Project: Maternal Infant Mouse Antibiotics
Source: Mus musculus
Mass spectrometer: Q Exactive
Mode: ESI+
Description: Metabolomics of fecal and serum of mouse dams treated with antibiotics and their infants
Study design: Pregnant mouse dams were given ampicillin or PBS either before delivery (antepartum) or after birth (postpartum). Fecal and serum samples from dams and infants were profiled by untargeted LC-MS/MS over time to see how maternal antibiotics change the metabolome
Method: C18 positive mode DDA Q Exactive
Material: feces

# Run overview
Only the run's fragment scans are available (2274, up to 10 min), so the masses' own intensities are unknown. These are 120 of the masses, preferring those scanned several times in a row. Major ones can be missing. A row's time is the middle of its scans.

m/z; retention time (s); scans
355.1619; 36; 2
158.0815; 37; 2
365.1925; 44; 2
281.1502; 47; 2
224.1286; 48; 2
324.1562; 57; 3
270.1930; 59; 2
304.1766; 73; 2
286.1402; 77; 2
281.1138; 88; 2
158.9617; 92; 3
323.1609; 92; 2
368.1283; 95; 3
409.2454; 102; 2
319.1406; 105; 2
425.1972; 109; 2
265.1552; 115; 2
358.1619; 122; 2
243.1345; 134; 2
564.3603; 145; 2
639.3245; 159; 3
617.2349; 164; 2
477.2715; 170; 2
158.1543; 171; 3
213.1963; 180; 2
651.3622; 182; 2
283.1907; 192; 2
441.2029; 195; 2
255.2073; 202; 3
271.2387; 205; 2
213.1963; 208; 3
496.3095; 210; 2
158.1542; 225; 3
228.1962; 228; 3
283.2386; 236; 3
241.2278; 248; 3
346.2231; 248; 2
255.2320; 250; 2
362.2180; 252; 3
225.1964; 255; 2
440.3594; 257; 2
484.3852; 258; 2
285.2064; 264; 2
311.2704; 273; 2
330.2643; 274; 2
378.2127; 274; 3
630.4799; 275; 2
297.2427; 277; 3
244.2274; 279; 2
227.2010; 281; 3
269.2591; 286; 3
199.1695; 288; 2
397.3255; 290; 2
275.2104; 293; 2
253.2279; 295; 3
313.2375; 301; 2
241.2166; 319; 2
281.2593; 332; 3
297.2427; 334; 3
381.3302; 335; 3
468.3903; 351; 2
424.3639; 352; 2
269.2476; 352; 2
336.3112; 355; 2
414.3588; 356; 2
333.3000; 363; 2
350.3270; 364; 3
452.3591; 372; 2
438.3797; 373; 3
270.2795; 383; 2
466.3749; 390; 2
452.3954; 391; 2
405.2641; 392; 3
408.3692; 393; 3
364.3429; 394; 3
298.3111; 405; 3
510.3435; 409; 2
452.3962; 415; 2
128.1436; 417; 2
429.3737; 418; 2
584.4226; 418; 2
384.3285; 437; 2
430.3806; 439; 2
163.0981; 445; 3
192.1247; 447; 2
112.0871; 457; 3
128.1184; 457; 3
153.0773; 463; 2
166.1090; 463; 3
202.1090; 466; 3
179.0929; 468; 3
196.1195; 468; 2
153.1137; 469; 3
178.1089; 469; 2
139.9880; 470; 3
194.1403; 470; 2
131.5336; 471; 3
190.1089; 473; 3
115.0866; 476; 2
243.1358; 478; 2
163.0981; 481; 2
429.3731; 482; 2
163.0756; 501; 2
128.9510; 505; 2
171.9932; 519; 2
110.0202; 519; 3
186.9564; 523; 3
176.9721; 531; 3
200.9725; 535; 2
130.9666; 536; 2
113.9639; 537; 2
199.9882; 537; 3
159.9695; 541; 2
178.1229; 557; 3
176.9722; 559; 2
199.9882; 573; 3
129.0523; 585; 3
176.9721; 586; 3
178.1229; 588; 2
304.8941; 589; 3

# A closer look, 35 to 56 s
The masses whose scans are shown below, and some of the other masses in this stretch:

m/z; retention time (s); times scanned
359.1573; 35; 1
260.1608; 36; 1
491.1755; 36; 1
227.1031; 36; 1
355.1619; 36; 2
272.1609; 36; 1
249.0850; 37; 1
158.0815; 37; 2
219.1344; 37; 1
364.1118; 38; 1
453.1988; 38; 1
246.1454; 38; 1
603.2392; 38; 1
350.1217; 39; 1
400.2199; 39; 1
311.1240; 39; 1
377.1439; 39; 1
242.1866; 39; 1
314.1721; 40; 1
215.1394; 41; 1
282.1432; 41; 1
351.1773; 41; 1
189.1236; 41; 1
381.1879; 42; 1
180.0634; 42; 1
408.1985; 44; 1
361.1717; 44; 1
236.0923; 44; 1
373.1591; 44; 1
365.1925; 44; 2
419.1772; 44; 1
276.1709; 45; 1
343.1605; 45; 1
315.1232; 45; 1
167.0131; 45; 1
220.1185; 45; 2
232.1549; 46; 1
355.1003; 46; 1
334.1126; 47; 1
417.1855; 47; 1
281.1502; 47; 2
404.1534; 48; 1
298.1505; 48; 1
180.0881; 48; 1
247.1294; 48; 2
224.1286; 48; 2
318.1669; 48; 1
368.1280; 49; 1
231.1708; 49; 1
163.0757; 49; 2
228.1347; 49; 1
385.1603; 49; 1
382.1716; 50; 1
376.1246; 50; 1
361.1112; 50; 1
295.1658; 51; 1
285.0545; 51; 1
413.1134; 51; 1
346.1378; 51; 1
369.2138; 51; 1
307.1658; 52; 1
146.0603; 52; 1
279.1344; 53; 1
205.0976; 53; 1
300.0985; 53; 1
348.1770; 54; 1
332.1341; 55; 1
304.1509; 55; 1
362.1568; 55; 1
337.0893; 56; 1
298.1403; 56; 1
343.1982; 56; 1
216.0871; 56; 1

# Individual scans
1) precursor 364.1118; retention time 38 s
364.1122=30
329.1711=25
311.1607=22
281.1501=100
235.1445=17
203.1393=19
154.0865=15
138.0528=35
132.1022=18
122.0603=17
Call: Tentative composition C14H19N3NaO7+. Another ion of the same compound would help confirm this.

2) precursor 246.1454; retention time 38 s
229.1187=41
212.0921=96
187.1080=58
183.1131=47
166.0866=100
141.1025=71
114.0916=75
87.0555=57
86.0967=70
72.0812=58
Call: Likely formula C10H19N3O4 ([M+H]+, ion C10H20N3O4+). Class: Carboxylic acids and derivatives.
Peak formulas, by exact mass:
  72.0812 C4H10N+ loss of C6H10N2O4
  86.0967 C5H12N+ loss of C5H8N2O4
  87.0555 C3H7N2O+ loss of C7H13NO3
  114.0916 C6H12NO+ loss of C4H8N2O3
  141.1025 C7H13N2O+ loss of C3H7NO3
  166.0866 C9H12NO2+
  183.1131 C9H15N2O2+ loss of CH5NO2
  187.1080 C8H15N2O3+ loss of C2H5NO
  229.1187 C10H17N2O4+ loss of NH3
Structure candidates for C10H19N3O4 [M+H]+, most likely first:
  0.11 Asparaginyl-Isoleucine, CCC(C)C(NC(=O)C(N)CC(N)=O)C(=O)O
  0.05 Asn-Leu, CC(C)CC(NC(=O)C(N)CC(N)=O)C(=O)O
  0.84 other

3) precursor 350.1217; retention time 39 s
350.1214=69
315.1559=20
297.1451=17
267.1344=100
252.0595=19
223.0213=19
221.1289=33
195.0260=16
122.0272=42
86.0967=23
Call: Tentative composition C15H21NNaO7+. This scan alone may not settle the call.

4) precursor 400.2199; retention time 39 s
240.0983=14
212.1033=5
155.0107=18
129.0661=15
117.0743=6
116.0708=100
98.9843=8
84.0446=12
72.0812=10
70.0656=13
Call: Tentative composition C17H30N5O6+.
Peak formulas, by exact mass:
  70.0656 C4H8N+
  72.0812 C4H10N+
  84.0446 C4H6NO+
  116.0708 C5H10NO2+
  129.0661 C5H9N2O2+
  212.1033 C9H14N3O3+ loss of C8H16N2O3
  240.0983 C10H14N3O4+ loss of C7H16N2O2

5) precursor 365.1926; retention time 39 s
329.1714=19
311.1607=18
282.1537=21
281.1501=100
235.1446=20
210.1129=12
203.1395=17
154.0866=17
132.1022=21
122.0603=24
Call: Likely formula C15H28N2O8 ([M+H]+, ion C15H29N2O8+). Class: Carboxylic acids and derivatives.
Peak formulas, by exact mass:
  122.0603 C7H8NO+
  132.1022 C6H14NO2+
  154.0866 C8H12NO2+
  203.1395 C9H19N2O3+ loss of C6H10O5
  235.1446 C13H19N2O2+
  281.1501 C14H21N2O4+
  311.1607 C15H23N2O5+ loss of 3 H2O
  329.1714 C15H25N2O6+ loss of 2 H2O

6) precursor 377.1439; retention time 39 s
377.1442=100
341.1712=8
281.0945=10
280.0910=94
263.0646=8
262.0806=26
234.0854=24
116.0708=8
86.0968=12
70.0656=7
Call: Likely formula C15H22N4O6 ([M+Na]+, ion C15H22N4NaO6+).
Peak formulas, by exact mass:
  70.0656 C4H8N+
  86.0968 C5H12N+
  116.0708 C5H10NO2+
  234.0854 C9H13N3NaO3+ loss of C6H9NO3
  262.0806 C10H13N3NaO4+ loss of C5H9NO2
  263.0646 C10H12N2NaO5+ loss of C5H10N2O
  280.0910 C10H15N3NaO5+ loss of C5H7NO
  377.1442 precursor
Structure candidates for C15H22N4O6 [M+Na]+, most likely first:
  0.19 NC(=O)CCC(NC(=O)C1CCC(=O)N1)C(=O)N1CCCC1C(=O)O (in silico)
  0.81 other

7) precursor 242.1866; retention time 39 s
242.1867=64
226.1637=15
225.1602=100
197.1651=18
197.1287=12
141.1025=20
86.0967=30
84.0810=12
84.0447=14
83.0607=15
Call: Likely formula C12H23N3O2 ([M+H]+, ion C12H24N3O2+).
Peak formulas, by exact mass:
  83.0607 C4H7N2+ loss of C8H17NO2
  84.0447 C4H6NO+ loss of C8H18N2O
  84.0810 C5H10N+ loss of C7H14N2O2
  86.0967 C5H12N+ loss of C7H12N2O2
  141.1025 C7H13N2O+ loss of C5H11NO
  197.1287 C10H17N2O2+ loss of C2H7N
  197.1651 C11H21N2O+ loss of CH3NO
  225.1602 C12H21N2O2+ loss of NH3
  242.1867 precursor
Structure candidates for C12H23N3O2 [M+H]+, most likely first:
  0.40 3-(4-aminobutyl)-6-(2-methylpropyl)piperazine-2,5-dione, CC(C)CC1NC(=O)C(CCCCN)NC1=O
  0.10 3-(4-aminobutyl)-6-[(2S)-butan-2-yl]piperazine-2,5-dione, CCC(C)C1NC(=O)C(CCCCN)NC1=O (in silico)
  0.50 other

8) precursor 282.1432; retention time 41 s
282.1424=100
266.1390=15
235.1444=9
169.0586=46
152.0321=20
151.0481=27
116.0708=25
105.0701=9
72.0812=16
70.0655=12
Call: Likely formula C11H21N3O4 ([M+Na]+, ion C11H21N3NaO4+). Another ion of the same compound would help confirm this.
Peak formulas, by exact mass:
  70.0655 C4H8N+
  72.0812 C4H10N+
  105.0701 C8H9+
  116.0708 C5H10NO2+ loss of C6H11N2NaO2
  151.0481 C5H8N2NaO2+ loss of C6H13NO2
  152.0321 C5H7NNaO3+ loss of C6H14N2O
  169.0586 C5H10N2NaO3+ loss of C6H11NO
  282.1424 precursor

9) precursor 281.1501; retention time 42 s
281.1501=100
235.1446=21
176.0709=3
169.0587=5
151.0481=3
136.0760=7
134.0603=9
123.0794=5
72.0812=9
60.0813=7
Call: Likely formula C14H20N2O4 ([M+H]+, ion C14H21N2O4+). This scan alone may not settle the call.
Peak formulas, by exact mass:
  60.0813 C3H10N+
  72.0812 C4H10N+
  134.0603 C8H8NO+ loss of C6H13NO3
  136.0760 C8H10NO+ loss of C6H11NO3
  176.0709 C10H10NO2+ loss of C4H11NO2
  235.1446 C13H19N2O2+ loss of CH2O2
  281.1501 precursor

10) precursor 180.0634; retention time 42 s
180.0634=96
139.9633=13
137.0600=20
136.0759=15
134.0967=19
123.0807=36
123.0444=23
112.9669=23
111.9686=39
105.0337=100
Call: Composition C7H11NNaO3+; not identified further. Another ion of the same compound would help confirm this.

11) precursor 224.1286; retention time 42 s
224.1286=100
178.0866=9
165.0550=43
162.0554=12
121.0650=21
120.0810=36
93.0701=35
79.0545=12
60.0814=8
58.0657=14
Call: Tentative composition C12H18NO3+.
Peak formulas, by exact mass:
  58.0657 C3H8N+ loss of C9H10O3
  60.0814 C3H10N+ loss of C9H8O3
  79.0545 C6H7+ loss of C6H11NO3
  93.0701 C7H9+ loss of C5H9NO3
  120.0810 C8H10N+ loss of C4H8O3
  121.0650 C8H9O+ loss of C4H9NO2
  162.0554 C9H8NO2+
  165.0550 C9H9O3+ loss of C3H9N
  178.0866 C10H12NO2+ loss of C2H6O
  224.1286 precursor

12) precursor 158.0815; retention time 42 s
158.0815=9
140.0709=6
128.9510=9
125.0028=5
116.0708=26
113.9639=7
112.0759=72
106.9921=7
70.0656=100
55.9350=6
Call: Likely N-acetylproline, CC(=O)N1CCCC1C(=O)O (C7H11NO3, [M+H]+).
Peak formulas, by exact mass:
  70.0656 C4H8N+ pyrrolinium (proline/pyrrolidine immonium)
  112.0759 C6H10NO+ loss of CH2O2
  116.0708 C5H10NO2+ loss of C2H2O
  140.0709 C7H10NO2+ loss of H2O
  158.0815 precursor
Structure candidates for C7H11NO3 [M+H]+, most likely first:
  0.72 N-acetylproline, CC(=O)N1CCCC1C(=O)O
  0.28 other

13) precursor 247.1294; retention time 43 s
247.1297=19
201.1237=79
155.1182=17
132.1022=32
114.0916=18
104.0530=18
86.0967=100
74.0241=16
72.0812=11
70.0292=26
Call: Likely formula C10H18N2O5 ([M+H]+, ion C10H19N2O5+).
Peak formulas, by exact mass:
  70.0292 C3H4NO+ loss of C7H15NO4
  72.0812 C4H10N+ loss of C6H9NO5
  74.0241 C2H4NO2+ loss of C8H15NO3
  86.0967 C5H12N+ loss of C5H7NO5
  114.0916 C6H12NO+ loss of C4H7NO4
  132.1022 C6H14NO2+ loss of C4H5NO3
  155.1182 C8H15N2O+ loss of C2H4O4
  201.1237 C9H17N2O3+ loss of CH2O2
  247.1297 precursor
Structure candidates for C10H18N2O5 [M+H]+, most likely first:
  0.43 beta-Aspartylleucine, CC(C)CC(NC(=O)CC(N)C(=O)O)C(=O)O
  0.03 Asp-Ile, CCC(C)C(NC(=O)C(N)CC(=O)O)C(=O)O
  0.54 other

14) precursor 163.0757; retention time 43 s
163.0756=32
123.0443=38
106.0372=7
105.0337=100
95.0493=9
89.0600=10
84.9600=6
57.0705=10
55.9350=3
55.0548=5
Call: Composition C10H11O2+; not identified further.
Peak formulas, by exact mass:
  55.0548 C4H7+ loss of C6H4O2
  95.0493 C6H7O+ loss of C4H4O
  105.0337 C7H5O+ loss of C3H6O
  123.0443 C7H7O2+ loss of C3H4
  163.0756 precursor

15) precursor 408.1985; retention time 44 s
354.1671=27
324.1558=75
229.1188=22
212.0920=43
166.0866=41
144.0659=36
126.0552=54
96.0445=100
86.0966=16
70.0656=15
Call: Likely formula C16H29N3O9 ([M+H]+, ion C16H30N3O9+).
Peak formulas, by exact mass:
  70.0656 C4H8N+
  86.0966 C5H12N+
  96.0445 C5H6NO+
  126.0552 C6H8NO2+
  144.0659 C6H10NO3+
  166.0866 C9H12NO2+
  212.0920 C10H14NO4+ loss of C6H16N2O5
  229.1188 C10H17N2O4+ loss of C6H13NO5
  324.1558 C15H22N3O5+
  354.1671 C16H24N3O6+ loss of 3 H2O

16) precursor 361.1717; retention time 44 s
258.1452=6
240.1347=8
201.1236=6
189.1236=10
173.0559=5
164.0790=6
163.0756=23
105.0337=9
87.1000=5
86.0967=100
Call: Low-mass fragments fit 173.0559 C6H9N2O4+, 86.0967 C5H12N+. No formula scored well. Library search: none.

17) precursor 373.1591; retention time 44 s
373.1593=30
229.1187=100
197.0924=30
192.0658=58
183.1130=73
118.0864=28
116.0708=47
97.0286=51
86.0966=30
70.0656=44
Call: Low-mass fragments fit 118.0864 C5H12NO2+, 116.0708 C5H10NO2+, 97.0286 C5H5O2+, 86.0966 C5H12N+, 70.0656 C4H8N+. Possible markers: 86.0966 (leucine or isoleucine immonium), 70.0656 (proline immonium). Tentative formulas, best first: C14H26N2NaO8+ 0.15. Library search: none.

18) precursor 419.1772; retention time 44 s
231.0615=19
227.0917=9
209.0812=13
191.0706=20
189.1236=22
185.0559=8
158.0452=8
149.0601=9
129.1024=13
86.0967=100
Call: Low-mass fragments fit 158.0452 C6H8NO4+, 129.1024 C6H13N2O+, 86.0967 C5H12N+. Possible markers: 86.0967 (leucine or isoleucine immonium). Tentative formulas, best first: C16H27N4O9+ 0.09. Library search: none.

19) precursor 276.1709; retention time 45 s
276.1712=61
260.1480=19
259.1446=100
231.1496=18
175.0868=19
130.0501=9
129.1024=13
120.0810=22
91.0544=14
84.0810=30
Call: Composition C15H22N3O2+; not identified further.
Peak formulas, by exact mass:
  84.0810 C5H10N+ loss of C10H12N2O2
  91.0544 C7H7+ loss of C8H15N3O2
  120.0810 C8H10N+ loss of C7H12N2O2
  129.1024 C6H13N2O+ loss of C9H9NO
  175.0868 C10H11N2O+ loss of C5H11NO
  231.1496 C14H19N2O+ loss of CH3NO
  259.1446 C15H19N2O2+ loss of NH3
  276.1712 precursor
Structure candidates for C15H21N3O2 [M+H]+, most likely first:
  0.41 3-(4-aminobutyl)-6-benzylpiperazine-2,5-dione, NCCCCC1NC(=O)C(Cc2ccccc2)NC1=O
  0.59 other

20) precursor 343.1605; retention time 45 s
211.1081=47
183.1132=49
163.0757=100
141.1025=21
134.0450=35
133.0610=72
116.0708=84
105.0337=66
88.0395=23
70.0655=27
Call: Low-mass fragments fit 141.1025 C7H13N2O+, 116.0708 C5H10NO2+, 88.0395 C3H6NO2+, 70.0655 C4H8N+. Possible markers: 70.0655 (proline immonium). No formula scored well. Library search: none.

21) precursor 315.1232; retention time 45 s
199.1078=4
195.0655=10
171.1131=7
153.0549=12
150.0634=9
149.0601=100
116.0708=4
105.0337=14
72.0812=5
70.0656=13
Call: Low-mass fragments fit 171.1131 C8H15N2O2+, 153.0549 C8H9O3+, 70.0656 C4H8N+. No formula scored well. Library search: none.

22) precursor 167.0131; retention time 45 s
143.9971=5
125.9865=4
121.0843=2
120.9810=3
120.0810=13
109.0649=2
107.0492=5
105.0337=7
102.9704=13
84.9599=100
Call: Likely calcium adduct ion: CaC5H7N2O2+.

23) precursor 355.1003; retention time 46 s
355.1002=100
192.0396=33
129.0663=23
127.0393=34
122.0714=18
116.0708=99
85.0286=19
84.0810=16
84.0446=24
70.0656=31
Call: Tentative formulas, best first: C12H15N6O7+ 0.60. The first would be C12H14N6O7 as [M+H]+. Assuming C12H15N6O7+: assigned ions: 129.0663 C5H9N2O2+, 127.0393 C6H7O3+, 122.0714 C6H8N3+, 116.0708 C5H10NO2+, 85.0286 C4H5O2+, 84.0810 C5H10N+, 84.0446 C4H6NO+, 70.0656 C4H8N+. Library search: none.

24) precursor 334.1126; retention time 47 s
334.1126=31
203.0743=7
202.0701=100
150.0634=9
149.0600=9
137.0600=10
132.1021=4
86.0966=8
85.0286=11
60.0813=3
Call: Likely formula C12H17N5O5 ([M+Na]+, ion C12H17N5NaO5+).
Peak formulas, by exact mass:
  85.0286 C4H5O2+
  86.0966 C5H12N+
  137.0600 C8H9O2+ loss of C4H8N5NaO3
  149.0600 C9H9O2+ loss of C3H8N5NaO3
  150.0634 C5H9N3NaO+ loss of C7H8N2O4
  202.0701 C7H9N5NaO+ loss of C5H8O4
  334.1126 precursor
Structure candidates for C12H17N5O5 [M+Na]+, most likely first:
  0.22 N2,N2-Dimethylguanosine, CN(C)c1nc2c(ncn2C2OC(CO)C(O)C2O)c(=O)[nH]1
  0.78 other

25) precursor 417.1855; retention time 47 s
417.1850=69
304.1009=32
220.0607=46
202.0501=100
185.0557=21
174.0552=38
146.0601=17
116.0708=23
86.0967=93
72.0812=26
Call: Likely formula C16H30N2O9 ([M+Na]+, ion C16H30N2NaO9+). Class: Carboxylic acids and derivatives. Another ion of the same compound would help confirm this.
Peak formulas, by exact mass:
  72.0812 C4H10N+
  86.0967 C5H12N+
  116.0708 C5H10NO2+
  146.0601 C9H8NO+
  174.0552 C10H8NO2+
  185.0557 C7H9N2O4+
  202.0501 C11H8NO3+
  220.0607 C11H10NO4+
  304.1009 C10H19NNaO8+ loss of C6H11NO
  417.1850 precursor

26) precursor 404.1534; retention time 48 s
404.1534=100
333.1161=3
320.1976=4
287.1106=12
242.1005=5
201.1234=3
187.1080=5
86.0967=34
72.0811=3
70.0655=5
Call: [M+Na]+ of C15H27NO10; a weak lead is CC(C)(COC1OC(CO)C(O)C(O)C1O)C(O)C(=O)NCCC(=O)O or something close to it.
Peak formulas, by exact mass:
  70.0655 C4H8N+
  72.0811 C4H10N+
  86.0967 C5H12N+
  242.1005 C9H17NNaO5+ loss of C6H10O5
  287.1106 C11H20NaO7+ loss of C4H7NO3
  333.1161 C12H22NaO9+ loss of C3H5NO
  404.1534 precursor
Structure candidates for C15H27NO10 [M+Na]+, most likely first:
  0.18 CC(C)(COC1OC(CO)C(O)C(O)C1O)C(O)C(=O)NCCC(=O)O
  0.82 other

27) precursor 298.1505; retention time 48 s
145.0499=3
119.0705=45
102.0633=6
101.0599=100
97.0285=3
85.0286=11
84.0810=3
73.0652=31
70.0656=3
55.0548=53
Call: Low-mass fragments fit 119.0705 C5H11O3+, 101.0599 C5H9O2+, 85.0286 C4H5O2+, 73.0652 C4H9O+, 55.0548 C4H7+. Tentative formulas, best first: C11H24NO8+ 0.38. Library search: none. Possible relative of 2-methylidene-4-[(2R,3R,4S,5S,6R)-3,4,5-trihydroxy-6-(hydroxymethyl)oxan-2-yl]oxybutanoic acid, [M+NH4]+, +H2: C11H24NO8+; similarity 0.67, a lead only.

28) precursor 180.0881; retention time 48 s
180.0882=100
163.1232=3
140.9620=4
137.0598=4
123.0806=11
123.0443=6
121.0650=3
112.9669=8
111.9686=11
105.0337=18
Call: Tentative composition C7H10N5O+. The call may need more than this one scan.

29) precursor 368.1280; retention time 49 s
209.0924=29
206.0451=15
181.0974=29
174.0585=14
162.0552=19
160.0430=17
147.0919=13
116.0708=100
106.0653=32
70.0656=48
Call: Likely formula C16H21N3O5S ([M+H]+, ion C16H22N3O5S+). Class: Carboxylic acids and derivatives.
Peak formulas, by exact mass:
  70.0656 C4H8N+
  106.0653 C7H8N+
  116.0708 C5H10NO2+
  147.0919 C9H11N2+
  160.0430 C6H10NO2S+
  162.0552 C9H8NO2+
  174.0585 C7H12NO2S+ loss of C9H10N2O3
  181.0974 C9H13N2O2+ loss of C7H9NO3S
  206.0451 C10H8NO4+ loss of C6H14N2OS
  209.0924 C10H13N2O3+ loss of C6H9NO2S
Structure candidates for C16H21N3O5S [M+H]+, most likely first:
  0.48 CC1(C)SC(C(NC(=O)C(N)c2ccccc2)C(=O)O)NC1C(=O)O
  0.52 other

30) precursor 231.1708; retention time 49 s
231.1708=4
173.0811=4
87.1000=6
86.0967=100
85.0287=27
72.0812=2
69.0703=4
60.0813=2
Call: Likely formula C11H22N2O3 ([M+H]+, ion C11H23N2O3+). Class: Carboxylic acids and derivatives.
Peak formulas, by exact mass:
  69.0703 C5H9+ loss of C6H14N2O3
  85.0287 C4H5O2+ loss of C7H18N2O
  86.0967 C5H12N+ loss of C6H11NO3
  231.1708 precursor
Structure candidates for C11H22N2O3 [M+H]+, most likely first:
  0.11 H-Ile-Val-OH, CCC(C)C(N)C(=O)NC(C(=O)O)C(C)C
  0.05 Leucylvaline, CC(C)CC(N)C(=O)NC(C(=O)O)C(C)C
  0.84 other

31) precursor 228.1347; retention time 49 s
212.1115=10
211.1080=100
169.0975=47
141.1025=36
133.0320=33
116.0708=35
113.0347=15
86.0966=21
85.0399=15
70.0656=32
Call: Composition C10H18N3O3+; not identified further.
Peak formulas, by exact mass:
  70.0656 C4H8N+ loss of C6H10N2O3
  85.0399 C3H5N2O+ loss of C7H13NO2
  86.0966 C5H12N+ loss of C5H6N2O3
  113.0347 C4H5N2O2+ loss of C6H13NO
  116.0708 C5H10NO2+ loss of C5H8N2O
  141.1025 C7H13N2O+ loss of C3H5NO2
  169.0975 C8H13N2O2+ loss of C2H5NO
  211.1080 C10H15N2O3+ loss of NH3
Structure candidates for C10H17N3O3 [M+H]+, most likely first:
  0.15 CC(C)CC1NC(=O)C(CC(N)=O)NC1=O
  0.08 Cordycedipeptide A, CCC(C)C1NC(=O)C(CC(N)=O)NC1=O
  0.77 other

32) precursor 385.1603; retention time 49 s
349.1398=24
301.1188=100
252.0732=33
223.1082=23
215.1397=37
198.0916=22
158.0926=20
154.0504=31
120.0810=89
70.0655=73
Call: Tentative composition C17H25N2O8+.
Peak formulas, by exact mass:
  70.0655 C4H8N+
  120.0810 C8H10N+
  154.0504 C7H8NO3+
  198.0916 C13H12NO+
  215.1397 C10H19N2O3+ loss of C7H6O5
  223.1082 C11H15N2O3+ loss of C6H10O5
  301.1188 C16H17N2O4+
  349.1398 C17H21N2O6+ loss of 2 H2O
Structure candidates for C17H24N2O8 [M+H]+, most likely first:
  0.06 O=C(O)CNC(=O)C(Cc1ccccc1)NCC1(O)OC(CO)C(O)C1O (in silico)
  0.04 O=C(O)CNC(=O)C(Cc1ccccc1)NCC(=O)C(O)C(O)C(O)CO (in silico)
  0.90 other

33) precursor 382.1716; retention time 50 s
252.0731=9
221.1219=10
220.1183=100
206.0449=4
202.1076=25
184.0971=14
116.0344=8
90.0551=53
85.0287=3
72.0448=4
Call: Comes out with scan 26, and together they fit one molecule, C15H27NO10, as [M+Na]+ there and [M+H]+ here. [M+H]+ of C15H27NO10; a weak lead is CC(C)(COC1OC(CO)C(O)C(O)C1O)C(O)C(=O)NCCC(=O)O or something close to it. Class: Fatty Acyls.
Peak formulas, by exact mass:
  90.0551 C3H8NO2+
  116.0344 C4H6NO3+
  184.0971 C9H14NO3+ loss of C6H14O7
  202.1076 C9H16NO4+ loss of C6H12O6
  220.1183 C9H18NO5+ loss of C6H10O5
Structure candidates for C15H27NO10 [M+H]+, most likely first:
  0.23 CC(C)(COC1OC(CO)C(O)C(O)C1O)C(O)C(=O)NCCC(=O)O
  0.77 other

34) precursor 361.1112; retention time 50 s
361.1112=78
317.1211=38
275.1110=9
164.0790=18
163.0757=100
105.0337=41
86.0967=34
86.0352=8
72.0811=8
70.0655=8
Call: Precursor loses CO2 to 317.1211. Low-mass fragments fit 86.0967 C5H12N+, 72.0811 C4H10N+, 70.0655 C4H8N+. Possible markers: 86.0967 (leucine or isoleucine immonium). No formula scored well. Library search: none.

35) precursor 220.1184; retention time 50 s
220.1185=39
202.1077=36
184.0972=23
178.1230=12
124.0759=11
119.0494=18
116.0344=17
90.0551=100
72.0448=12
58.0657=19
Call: C9H17NO5, [M+H]+: pantothenic acid or an isomer (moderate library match). CC(C)(CO)C(O)C(=O)NCCC(=O)O.
Peak formulas, by exact mass:
  72.0448 C3H6NO+ loss of C6H12O4
  90.0551 C3H8NO2+ loss of C6H10O3
  116.0344 C4H6NO3+ loss of C5H12O2
  124.0759 C7H10NO+
  184.0972 C9H14NO3+ loss of 2 H2O
  202.1077 C9H16NO4+ loss of H2O
  220.1185 precursor

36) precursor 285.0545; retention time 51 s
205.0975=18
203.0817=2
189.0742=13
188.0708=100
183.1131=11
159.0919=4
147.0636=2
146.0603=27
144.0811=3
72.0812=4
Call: Likely 3-(1H-indol-3-yl)-2-(sulfoamino)propanoic acid, O=C(O)C(Cc1c[nH]c2ccccc12)NS(=O)(=O)O (C11H12N2O5S, [M+H]+).
Peak formulas, by exact mass:
  146.0603 C9H8NO+ loss of C2H5NO4S
  159.0919 C10H11N2+ tryptophan immonium
  188.0708 C11H10NO2+ from *C(Cc1c[nH]c2ccccc12)C(=O)O
  205.0975 C11H13N2O2+ from *NC(Cc1c[nH]c2ccccc12)C(=O)O
Structure candidates for C11H12N2O5S [M+H]+, most likely first:
  0.70 3-(1H-indol-3-yl)-2-(sulfoamino)propanoic acid, O=C(O)C(Cc1c[nH]c2ccccc12)NS(=O)(=O)O
  0.30 other

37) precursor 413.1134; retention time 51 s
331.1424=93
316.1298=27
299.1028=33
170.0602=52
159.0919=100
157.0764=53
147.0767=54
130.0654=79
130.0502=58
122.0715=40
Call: Likely formula C16H20N4O7S ([M+H]+, ion C16H21N4O7S+). Class: Carboxylic acids and derivatives.
Peak formulas, by exact mass:
  122.0715 C6H8N3+
  130.0502 C5H8NO3+
  130.0654 C9H8N+
  147.0767 C5H11N2O3+
  157.0764 C10H9N2+
  159.0919 C10H11N2+
  316.1298 C16H18N3O4+ loss of H3NO3S
Structure candidates for C16H20N4O7S [M+H]+, most likely first:
  0.15 NC(=O)CCC(NC(=O)C(Cc1c[nH]c2ccccc12)NS(=O)(=O)O)C(=O)O (in silico)
  0.03 NC(=O)CCC(NC(=O)C(N)Cc1cn(S(=O)(=O)O)c2ccccc12)C(=O)O (in silico)
  0.82 other

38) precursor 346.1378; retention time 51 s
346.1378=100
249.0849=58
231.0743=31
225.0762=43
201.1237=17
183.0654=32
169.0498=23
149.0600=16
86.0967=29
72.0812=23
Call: Likely formula C15H21N3O5 ([M+Na]+, ion C15H21N3NaO5+). Another ion of the same compound would help confirm this.
Peak formulas, by exact mass:
  72.0812 C4H10N+
  86.0967 C5H12N+
  149.0600 C9H9O2+ loss of C6H12N3NaO3
  169.0498 C8H9O4+ loss of C7H12N3NaO
  183.0654 C9H11O4+ loss of C6H10N3NaO
  201.1237 C9H17N2O3+ loss of C6H4NNaO2
  225.0762 C11H13O5+ loss of C4H8N3Na
  231.0743 C10H12N2NaO3+ loss of C5H9NO2
  249.0849 C10H14N2NaO4+ loss of C5H7NO
  346.1378 precursor

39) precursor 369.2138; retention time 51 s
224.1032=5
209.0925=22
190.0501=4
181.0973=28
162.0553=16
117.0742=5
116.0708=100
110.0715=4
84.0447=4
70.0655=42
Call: Tentative composition C17H29N4O5+.
Peak formulas, by exact mass:
  70.0655 C4H8N+
  84.0447 C4H6NO+
  116.0708 C5H10NO2+
  162.0553 C9H8NO2+
  181.0973 C9H13N2O2+ loss of C8H16N2O3
  190.0501 C10H8NO3+
  209.0925 C10H13N2O3+ loss of C7H16N2O2
  224.1032 C10H14N3O3+ loss of C7H15NO2

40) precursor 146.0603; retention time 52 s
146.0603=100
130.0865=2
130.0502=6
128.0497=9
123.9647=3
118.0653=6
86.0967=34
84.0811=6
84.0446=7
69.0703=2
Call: Composition C9H8NO+; not identified further. Possibly formed in the source.

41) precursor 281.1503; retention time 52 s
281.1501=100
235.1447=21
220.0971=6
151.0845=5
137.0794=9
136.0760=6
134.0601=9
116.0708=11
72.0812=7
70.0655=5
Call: Tentative composition C14H21N2O4+. Class: Carboxylic acids and derivatives.
Peak formulas, by exact mass:
  70.0655 C4H8N+
  72.0812 C4H10N+
  116.0708 C5H10NO2+ loss of C9H11NO2
  134.0601 C8H8NO+ loss of C6H13NO3
  136.0760 C8H10NO+ loss of C6H11NO3
  220.0971 C12H14NO3+ loss of C2H7NO
  235.1447 C13H19N2O2+ loss of CH2O2
  281.1501 precursor

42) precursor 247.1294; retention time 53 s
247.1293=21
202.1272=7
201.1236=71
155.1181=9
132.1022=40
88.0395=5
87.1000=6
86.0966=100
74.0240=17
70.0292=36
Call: Likely formula C10H18N2O5 ([M+H]+, ion C10H19N2O5+).
Peak formulas, by exact mass:
  70.0292 C3H4NO+ loss of C7H15NO4
  74.0240 C2H4NO2+ loss of C8H15NO3
  86.0966 C5H12N+ loss of C5H7NO5
  88.0395 C3H6NO2+ loss of C7H13NO3
  132.1022 C6H14NO2+ loss of C4H5NO3
  155.1181 C8H15N2O+ loss of C2H4O4
  201.1236 C9H17N2O3+ loss of CH2O2
  247.1293 precursor
Structure candidates for C10H18N2O5 [M+H]+, most likely first:
  0.43 beta-Aspartylleucine, CC(C)CC(NC(=O)CC(N)C(=O)O)C(=O)O
  0.03 Asp-Ile, CCC(C)C(NC(=O)C(N)CC(=O)O)C(=O)O
  0.54 other

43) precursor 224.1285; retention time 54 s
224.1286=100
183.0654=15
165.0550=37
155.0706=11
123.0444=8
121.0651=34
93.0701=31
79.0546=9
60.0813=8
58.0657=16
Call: Composition C12H18NO3+; not identified further.
Peak formulas, by exact mass:
  58.0657 C3H8N+ loss of C9H10O3
  60.0813 C3H10N+ loss of C9H8O3
  79.0546 C6H7+ loss of C6H11NO3
  93.0701 C7H9+ loss of C5H9NO3
  121.0651 C8H9O+ loss of C4H9NO2
  123.0444 C7H7O2+ loss of C5H11NO
  155.0706 C8H11O3+ loss of C4H7N
  165.0550 C9H9O3+ loss of C3H9N
  224.1286 precursor

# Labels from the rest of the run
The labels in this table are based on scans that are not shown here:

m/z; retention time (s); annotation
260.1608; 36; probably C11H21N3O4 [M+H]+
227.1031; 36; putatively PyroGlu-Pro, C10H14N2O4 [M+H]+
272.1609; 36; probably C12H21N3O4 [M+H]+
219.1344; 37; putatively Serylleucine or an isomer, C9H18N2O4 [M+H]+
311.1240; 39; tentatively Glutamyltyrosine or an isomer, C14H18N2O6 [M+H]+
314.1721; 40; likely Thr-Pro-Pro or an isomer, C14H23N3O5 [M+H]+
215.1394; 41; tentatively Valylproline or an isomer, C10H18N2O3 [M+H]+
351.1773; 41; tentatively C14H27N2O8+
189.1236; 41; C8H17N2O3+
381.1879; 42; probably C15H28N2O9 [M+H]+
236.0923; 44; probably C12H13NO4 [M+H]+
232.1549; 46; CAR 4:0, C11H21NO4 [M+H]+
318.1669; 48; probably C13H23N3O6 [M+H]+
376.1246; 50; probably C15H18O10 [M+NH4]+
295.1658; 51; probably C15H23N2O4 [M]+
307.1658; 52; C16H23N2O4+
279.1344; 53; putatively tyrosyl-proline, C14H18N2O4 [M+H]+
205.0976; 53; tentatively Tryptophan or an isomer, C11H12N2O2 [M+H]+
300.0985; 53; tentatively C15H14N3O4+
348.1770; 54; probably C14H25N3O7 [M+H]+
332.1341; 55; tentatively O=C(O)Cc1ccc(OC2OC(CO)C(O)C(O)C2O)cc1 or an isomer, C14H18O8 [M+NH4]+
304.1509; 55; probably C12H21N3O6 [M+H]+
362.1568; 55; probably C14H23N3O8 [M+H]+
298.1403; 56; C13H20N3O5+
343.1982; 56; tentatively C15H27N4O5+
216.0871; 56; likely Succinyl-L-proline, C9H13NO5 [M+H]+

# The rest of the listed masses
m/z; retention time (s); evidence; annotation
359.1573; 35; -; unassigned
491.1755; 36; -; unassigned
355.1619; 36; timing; probably [M+H]+ of the molecule that gives 377.1439 (C15H22N4O6)
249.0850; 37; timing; probably [M+Na]+ of the molecule that gives 227.1031 (putatively PyroGlu-Pro)
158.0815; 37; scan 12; likely N-acetylproline, C7H11NO3 [M+H]+
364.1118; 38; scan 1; tentatively C14H19N3NaO7+
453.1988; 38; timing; probably [2M+H]+ of the molecule that gives 227.1031 (putatively PyroGlu-Pro)
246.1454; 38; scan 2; probably C10H19N3O4 [M+H]+
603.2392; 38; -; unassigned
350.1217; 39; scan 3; tentatively C15H21NNaO7+
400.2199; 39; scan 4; tentatively C17H30N5O6+
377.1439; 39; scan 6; probably C15H22N4O6 [M+Na]+
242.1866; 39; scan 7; probably C12H23N3O2 [M+H]+
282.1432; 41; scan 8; probably C11H21N3O4 [M+Na]+
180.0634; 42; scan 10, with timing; probably [M+Na]+ of the molecule that gives 158.0815 (likely N-acetylproline)
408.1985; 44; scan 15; probably C16H29N3O9 [M+H]+
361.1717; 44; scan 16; unassigned
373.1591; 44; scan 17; unassigned
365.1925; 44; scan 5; probably C15H28N2O8 [M+H]+
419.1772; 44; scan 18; unassigned
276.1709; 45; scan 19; C15H22N3O2+
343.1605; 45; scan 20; unassigned
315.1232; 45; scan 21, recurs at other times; unassigned (perhaps background, or a peak's tail)
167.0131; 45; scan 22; probably a calcium adduct ion
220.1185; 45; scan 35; tentatively pantothenic acid or an isomer, C9H17NO5 [M+H]+
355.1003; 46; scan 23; unassigned
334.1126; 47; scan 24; probably C12H17N5O5 [M+Na]+
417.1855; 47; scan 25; probably C16H30N2O9 [M+Na]+
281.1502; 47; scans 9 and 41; probably C14H20N2O4 [M+H]+
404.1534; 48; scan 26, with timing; probably [M+Na]+ of the molecule that gives 382.1716 (C15H27NO10)
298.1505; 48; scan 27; unassigned
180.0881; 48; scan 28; tentatively C7H10N5O+
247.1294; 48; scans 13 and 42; probably C10H18N2O5 [M+H]+
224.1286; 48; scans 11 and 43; tentatively C12H18NO3+
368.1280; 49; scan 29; probably C16H21N3O5S [M+H]+
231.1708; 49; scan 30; probably C11H22N2O3 [M+H]+
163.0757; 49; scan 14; C10H11O2+
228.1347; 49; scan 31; C10H18N3O3+
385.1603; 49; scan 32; tentatively C17H25N2O8+
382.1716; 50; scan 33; tentatively CC(C)(COC1OC(CO)C(O)C(O)C1O)C(O)C(=O)NCCC(=O)O or an isomer, C15H27NO10 [M+H]+
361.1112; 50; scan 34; unassigned
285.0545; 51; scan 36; likely 3-(1H-indol-3-yl)-2-(sulfoamino)propanoic acid, C11H12N2O5S [M+H]+
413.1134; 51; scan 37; probably C16H20N4O7S [M+H]+
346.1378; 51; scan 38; probably C15H21N3O5 [M+Na]+
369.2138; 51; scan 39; tentatively C17H29N4O5+
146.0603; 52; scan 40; probably C9H8NO+
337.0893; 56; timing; probably [M+Na]+ of the molecule that gives 332.1341 (tentatively O=C(O)Cc1ccc(OC2OC(CO)C(O)C(O)C2O)cc1 or an isomer)

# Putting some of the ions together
- At 36 s, 3 masses probably come from one molecule, putatively PyroGlu-Pro (C10H14N2O4): 227.1031 [M+H]+, 249.0850 [M+Na]+ and 453.1988 [2M+H]+.
- At 37 s, 2 masses probably come from one molecule, likely N-acetylproline (C7H11NO3): 158.0815 [M+H]+ and 180.0634 [M+Na]+.
- At 39 s, 2 masses probably come from one molecule, C15H22N4O6: 377.1439 [M+Na]+ and 355.1619 [M+H]+.
- At 50 s, 2 masses probably come from one molecule, tentatively CC(C)(COC1OC(CO)C(O)C(O)C1O)C(O)C(=O)NCCC(=O)O or an isomer (C15H27NO10): 382.1716 [M+H]+ and 404.1534 [M+Na]+.
- At 55 s, 2 masses probably come from one molecule, tentatively O=C(O)Cc1ccc(OC2OC(CO)C(O)C(O)C2O)cc1 or an isomer (C14H18O8): 332.1341 [M+NH4]+ and 337.0893 [M+Na]+.